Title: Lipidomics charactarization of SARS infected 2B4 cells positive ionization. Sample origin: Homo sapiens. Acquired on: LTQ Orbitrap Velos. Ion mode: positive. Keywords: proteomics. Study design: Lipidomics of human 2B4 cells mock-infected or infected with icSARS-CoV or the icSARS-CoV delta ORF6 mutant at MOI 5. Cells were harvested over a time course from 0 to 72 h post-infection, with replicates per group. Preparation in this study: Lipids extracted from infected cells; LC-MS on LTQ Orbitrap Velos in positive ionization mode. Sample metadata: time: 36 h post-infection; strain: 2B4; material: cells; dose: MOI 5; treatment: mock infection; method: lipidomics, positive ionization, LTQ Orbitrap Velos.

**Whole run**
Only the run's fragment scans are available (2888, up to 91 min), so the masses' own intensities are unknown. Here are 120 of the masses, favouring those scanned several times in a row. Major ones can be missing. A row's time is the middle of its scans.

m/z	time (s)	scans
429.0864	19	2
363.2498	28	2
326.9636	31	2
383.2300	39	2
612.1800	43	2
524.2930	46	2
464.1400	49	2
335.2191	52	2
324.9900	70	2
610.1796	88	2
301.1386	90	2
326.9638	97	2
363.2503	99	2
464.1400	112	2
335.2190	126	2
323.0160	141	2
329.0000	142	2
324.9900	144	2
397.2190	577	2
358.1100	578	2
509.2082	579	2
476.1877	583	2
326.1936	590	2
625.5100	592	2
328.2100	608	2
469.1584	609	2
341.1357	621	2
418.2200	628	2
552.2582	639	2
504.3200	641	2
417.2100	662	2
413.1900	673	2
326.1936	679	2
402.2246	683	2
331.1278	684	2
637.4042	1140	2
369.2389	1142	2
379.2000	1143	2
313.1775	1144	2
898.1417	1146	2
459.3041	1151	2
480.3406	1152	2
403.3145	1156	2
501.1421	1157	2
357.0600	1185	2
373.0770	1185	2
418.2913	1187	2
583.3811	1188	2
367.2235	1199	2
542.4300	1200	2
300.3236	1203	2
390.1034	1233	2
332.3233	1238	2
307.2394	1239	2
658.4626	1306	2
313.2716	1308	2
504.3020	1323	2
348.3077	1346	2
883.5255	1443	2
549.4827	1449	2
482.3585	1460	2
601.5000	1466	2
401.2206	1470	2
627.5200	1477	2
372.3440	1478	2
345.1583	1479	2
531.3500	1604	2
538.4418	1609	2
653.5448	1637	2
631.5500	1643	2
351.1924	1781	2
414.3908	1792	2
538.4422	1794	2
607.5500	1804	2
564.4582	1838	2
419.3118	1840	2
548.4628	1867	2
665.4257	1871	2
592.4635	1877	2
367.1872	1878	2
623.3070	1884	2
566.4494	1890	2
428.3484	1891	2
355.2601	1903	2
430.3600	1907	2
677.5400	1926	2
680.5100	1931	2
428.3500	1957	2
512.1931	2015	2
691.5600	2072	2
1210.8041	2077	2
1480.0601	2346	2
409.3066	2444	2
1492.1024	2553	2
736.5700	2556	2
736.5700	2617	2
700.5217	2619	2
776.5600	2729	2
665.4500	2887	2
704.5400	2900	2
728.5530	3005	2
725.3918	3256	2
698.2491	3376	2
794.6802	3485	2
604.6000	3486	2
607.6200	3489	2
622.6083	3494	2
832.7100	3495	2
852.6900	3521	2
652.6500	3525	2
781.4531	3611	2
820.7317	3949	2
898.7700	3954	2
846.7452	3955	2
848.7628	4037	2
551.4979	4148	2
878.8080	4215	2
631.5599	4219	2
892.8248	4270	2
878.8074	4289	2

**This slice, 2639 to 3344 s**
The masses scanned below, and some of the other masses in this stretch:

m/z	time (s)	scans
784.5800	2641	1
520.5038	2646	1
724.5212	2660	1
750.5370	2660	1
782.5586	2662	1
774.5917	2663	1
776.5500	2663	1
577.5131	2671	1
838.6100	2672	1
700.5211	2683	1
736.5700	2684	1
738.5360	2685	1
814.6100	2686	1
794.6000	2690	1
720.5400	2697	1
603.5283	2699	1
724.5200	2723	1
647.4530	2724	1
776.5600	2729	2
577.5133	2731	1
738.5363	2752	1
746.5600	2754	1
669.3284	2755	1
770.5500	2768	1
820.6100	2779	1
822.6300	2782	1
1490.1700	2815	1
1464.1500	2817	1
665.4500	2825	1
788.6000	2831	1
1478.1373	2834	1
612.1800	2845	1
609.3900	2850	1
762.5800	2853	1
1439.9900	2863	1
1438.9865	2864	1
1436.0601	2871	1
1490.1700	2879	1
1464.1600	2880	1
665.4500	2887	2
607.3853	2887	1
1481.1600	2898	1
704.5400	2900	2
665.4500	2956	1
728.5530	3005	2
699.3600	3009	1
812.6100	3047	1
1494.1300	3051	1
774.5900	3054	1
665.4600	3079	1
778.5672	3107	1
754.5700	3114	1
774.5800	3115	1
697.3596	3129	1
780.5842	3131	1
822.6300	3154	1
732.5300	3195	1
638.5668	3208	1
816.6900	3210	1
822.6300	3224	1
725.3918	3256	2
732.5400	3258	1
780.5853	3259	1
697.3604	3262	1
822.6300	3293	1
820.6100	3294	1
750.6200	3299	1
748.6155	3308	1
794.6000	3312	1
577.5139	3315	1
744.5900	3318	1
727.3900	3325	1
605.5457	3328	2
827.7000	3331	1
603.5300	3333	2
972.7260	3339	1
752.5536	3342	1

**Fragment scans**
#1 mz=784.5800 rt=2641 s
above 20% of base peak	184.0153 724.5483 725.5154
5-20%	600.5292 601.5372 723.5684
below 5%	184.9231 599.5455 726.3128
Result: Ion formula probably C44H83NO8P+. A better scan would help confirm this.

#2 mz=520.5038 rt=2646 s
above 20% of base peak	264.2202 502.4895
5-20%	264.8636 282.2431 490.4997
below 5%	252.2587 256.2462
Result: Ion formula C34H66NO2+; adduct and structure open. A better scan would help confirm this.

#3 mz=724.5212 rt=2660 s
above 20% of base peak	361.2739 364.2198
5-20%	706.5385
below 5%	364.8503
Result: Ion formula probably C41H75NO7P+. A better scan would help confirm this.

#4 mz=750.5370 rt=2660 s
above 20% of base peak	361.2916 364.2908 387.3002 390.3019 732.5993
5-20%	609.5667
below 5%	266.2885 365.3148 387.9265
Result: Ion formula C43H77NO7P+; adduct and structure open. A better scan would help confirm this.

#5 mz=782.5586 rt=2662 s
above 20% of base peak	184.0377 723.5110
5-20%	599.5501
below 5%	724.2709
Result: Ion formula probably C42H82NNaO8P+. Class: Glycerophospholipids. A better scan would help confirm this.
Peaks:
m/z 184.0377 C11H6NO2+
m/z 599.5501 C37H76O3P+ loss of C5H6NNaO5

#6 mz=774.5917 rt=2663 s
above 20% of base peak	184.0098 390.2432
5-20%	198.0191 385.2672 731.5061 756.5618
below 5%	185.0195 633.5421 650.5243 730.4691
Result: Ion formula probably C43H85NO8P+. A better scan would help confirm this.

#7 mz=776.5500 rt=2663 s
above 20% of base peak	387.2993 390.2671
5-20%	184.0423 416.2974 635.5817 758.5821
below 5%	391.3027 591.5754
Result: Ion formula probably C45H79NO7P+. A better scan would help confirm this.

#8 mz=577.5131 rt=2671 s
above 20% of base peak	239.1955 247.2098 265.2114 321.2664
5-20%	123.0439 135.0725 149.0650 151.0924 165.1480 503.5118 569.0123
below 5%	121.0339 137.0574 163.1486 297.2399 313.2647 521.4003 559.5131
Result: Ion formula probably C37H69O4+. A better scan would help confirm this.

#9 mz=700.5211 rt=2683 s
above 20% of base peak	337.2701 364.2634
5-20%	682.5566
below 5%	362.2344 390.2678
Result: Ion formula C39H75NO7P+; adduct and structure open.

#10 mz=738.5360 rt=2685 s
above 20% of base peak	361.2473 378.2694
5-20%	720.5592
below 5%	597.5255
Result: Ion formula probably C42H77NO7P+.

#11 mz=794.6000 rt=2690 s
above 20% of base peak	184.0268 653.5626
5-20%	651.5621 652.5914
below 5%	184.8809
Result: Ion formula probably C46H85NO7P+.
Peaks:
m/z 184.0268 C8H9O3P+•
m/z 651.5621 C37H80O6P+ loss of C9H5NO

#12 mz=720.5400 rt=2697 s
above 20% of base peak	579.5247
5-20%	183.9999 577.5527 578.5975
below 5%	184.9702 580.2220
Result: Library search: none. Tentative formulas, best first: C39H80NO6P2+, score 0.21.

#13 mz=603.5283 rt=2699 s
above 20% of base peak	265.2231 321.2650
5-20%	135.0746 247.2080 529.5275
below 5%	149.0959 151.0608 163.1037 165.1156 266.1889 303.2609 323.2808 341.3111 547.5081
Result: Ion formula C39H71O4+; adduct and structure open. A better scan would help confirm this.

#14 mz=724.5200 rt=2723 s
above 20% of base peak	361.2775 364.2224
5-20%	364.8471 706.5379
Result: Ion formula probably C41H75NO7P+.
Peaks:
m/z 364.2224 C17H35NO5P+

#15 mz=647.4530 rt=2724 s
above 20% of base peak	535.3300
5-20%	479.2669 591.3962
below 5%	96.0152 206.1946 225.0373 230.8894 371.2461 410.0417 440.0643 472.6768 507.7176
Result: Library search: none. Tentative formulas, best first: C42H64O3P+, score 0.36.

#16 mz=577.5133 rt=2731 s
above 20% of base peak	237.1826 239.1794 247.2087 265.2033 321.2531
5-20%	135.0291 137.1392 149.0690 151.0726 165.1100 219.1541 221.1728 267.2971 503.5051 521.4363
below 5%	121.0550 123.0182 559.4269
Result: Ion formula probably C37H69O4+. A better scan would help confirm this.

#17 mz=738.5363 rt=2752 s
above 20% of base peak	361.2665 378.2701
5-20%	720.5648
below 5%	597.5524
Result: Ion formula C42H77NO7P+; adduct and structure open. A better scan would help confirm this.

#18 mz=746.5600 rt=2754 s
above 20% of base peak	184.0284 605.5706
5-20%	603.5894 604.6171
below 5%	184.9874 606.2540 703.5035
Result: Ion formula probably C41H81NO8P+. A better scan would help confirm this.

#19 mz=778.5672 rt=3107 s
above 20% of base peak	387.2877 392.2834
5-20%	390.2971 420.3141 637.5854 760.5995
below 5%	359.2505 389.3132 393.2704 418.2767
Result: Ion formula C45H81NO7P+; adduct and structure open.

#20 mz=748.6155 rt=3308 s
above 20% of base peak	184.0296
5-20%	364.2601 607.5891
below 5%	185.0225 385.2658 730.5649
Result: Ion formula probably C42H87NO7P+.

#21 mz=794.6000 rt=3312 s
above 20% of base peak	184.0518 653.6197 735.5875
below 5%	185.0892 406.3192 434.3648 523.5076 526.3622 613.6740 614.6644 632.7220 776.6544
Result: Ion C46H85NO7P+, likely [M+H]+ of C46H84NO7P; structure open. A better scan would help confirm this.
Peaks:
m/z 653.6197 C45H81O2+ loss of CH4NO5P
m/z 735.5875 C44H82NO5P+•

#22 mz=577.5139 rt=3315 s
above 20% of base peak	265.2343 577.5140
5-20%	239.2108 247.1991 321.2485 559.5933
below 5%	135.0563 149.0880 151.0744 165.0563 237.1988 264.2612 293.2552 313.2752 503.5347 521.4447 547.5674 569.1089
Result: Ion formula C37H69O4+; adduct and structure open. A better scan would help confirm this.

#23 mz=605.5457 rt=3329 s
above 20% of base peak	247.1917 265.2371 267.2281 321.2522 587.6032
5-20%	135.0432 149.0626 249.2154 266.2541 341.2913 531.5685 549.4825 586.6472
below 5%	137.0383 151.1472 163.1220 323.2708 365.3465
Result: Ion formula C39H73O4+; adduct and structure open. A better scan would help confirm this.

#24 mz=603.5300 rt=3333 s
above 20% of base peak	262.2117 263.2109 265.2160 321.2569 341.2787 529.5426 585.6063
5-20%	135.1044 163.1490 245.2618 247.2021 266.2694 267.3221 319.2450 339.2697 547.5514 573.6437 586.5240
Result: Ion formula probably C39H71O4+.

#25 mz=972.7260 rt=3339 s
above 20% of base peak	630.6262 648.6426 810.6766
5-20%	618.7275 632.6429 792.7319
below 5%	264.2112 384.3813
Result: Ion C54H102NO13+, likely [M+H]+ of C54H101NO13; structure open. Class: Sphingolipids. A better scan would help confirm this.
Peaks:
m/z 810.6766 C48H92NO8+ loss of C6H10O5

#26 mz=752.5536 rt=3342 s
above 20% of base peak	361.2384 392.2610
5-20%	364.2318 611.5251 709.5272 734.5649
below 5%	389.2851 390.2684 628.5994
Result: Ion formula probably C43H79NO7P+.

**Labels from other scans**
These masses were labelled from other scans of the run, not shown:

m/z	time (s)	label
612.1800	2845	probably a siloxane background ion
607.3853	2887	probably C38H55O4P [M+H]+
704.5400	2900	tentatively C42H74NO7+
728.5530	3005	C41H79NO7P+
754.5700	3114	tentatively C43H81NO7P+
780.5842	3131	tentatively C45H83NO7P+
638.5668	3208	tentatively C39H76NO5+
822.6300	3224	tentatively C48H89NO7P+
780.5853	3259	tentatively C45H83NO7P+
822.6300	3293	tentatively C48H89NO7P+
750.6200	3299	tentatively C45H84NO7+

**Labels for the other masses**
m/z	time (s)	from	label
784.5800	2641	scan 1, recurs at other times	tentatively C44H83NO8P+ (perhaps background, or a peak's tail)
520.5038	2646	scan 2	probably C34H66NO2+
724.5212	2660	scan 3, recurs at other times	tentatively C41H75NO7P+ (perhaps background, or a peak's tail)
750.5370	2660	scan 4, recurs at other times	probably C43H77NO7P+ (perhaps background, or a peak's tail)
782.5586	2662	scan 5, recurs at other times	tentatively C42H82NNaO8P+ (perhaps background, or a peak's tail)
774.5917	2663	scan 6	tentatively C43H85NO8P+
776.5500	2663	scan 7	tentatively C45H79NO7P+
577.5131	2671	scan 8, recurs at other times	tentatively C37H69O4+ (perhaps background, or a peak's tail)
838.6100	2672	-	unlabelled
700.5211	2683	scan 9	probably C39H75NO7P+
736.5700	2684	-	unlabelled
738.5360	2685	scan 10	tentatively C42H77NO7P+
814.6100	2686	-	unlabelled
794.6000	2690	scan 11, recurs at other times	tentatively C46H85NO7P+ (perhaps background, or a peak's tail)
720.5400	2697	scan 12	unlabelled
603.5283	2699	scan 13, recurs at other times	probably C39H71O4+ (perhaps background, or a peak's tail)
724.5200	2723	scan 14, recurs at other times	tentatively C41H75NO7P+ (perhaps background, or a peak's tail)
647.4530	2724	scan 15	unlabelled
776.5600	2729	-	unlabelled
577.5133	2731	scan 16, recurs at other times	tentatively C37H69O4+ (perhaps background, or a peak's tail)
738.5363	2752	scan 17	probably C42H77NO7P+
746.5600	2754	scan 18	tentatively C41H81NO8P+
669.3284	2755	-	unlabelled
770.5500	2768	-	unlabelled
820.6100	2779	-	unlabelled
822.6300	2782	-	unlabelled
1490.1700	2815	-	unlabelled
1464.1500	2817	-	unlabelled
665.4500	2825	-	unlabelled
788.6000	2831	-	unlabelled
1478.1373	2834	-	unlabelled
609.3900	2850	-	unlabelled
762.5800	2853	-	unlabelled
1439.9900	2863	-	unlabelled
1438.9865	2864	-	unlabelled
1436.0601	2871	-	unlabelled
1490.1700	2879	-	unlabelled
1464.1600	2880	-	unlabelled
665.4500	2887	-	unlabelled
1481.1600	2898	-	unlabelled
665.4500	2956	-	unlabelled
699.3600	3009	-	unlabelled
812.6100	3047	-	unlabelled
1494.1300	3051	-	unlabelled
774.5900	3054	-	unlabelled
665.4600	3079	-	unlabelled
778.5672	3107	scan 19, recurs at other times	probably C45H81NO7P+ (perhaps background, or a peak's tail)
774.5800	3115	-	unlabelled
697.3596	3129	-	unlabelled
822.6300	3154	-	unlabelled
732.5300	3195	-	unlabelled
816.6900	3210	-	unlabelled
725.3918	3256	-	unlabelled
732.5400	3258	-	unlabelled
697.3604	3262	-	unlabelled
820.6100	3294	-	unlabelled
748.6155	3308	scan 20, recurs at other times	tentatively C42H87NO7P+ (perhaps background, or a peak's tail)
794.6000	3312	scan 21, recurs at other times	probably C46H84NO7P [M+H]+ (perhaps background, or a peak's tail)
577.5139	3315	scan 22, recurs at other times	probably C37H69O4+ (perhaps background, or a peak's tail)
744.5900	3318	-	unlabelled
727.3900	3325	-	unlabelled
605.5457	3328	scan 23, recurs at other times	probably C39H73O4+ (perhaps background, or a peak's tail)
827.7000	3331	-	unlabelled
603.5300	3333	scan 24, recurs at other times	tentatively C39H71O4+ (perhaps background, or a peak's tail)
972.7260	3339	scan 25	probably C54H101NO13 [M+H]+
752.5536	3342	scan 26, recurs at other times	tentatively C43H79NO7P+ (perhaps background, or a peak's tail)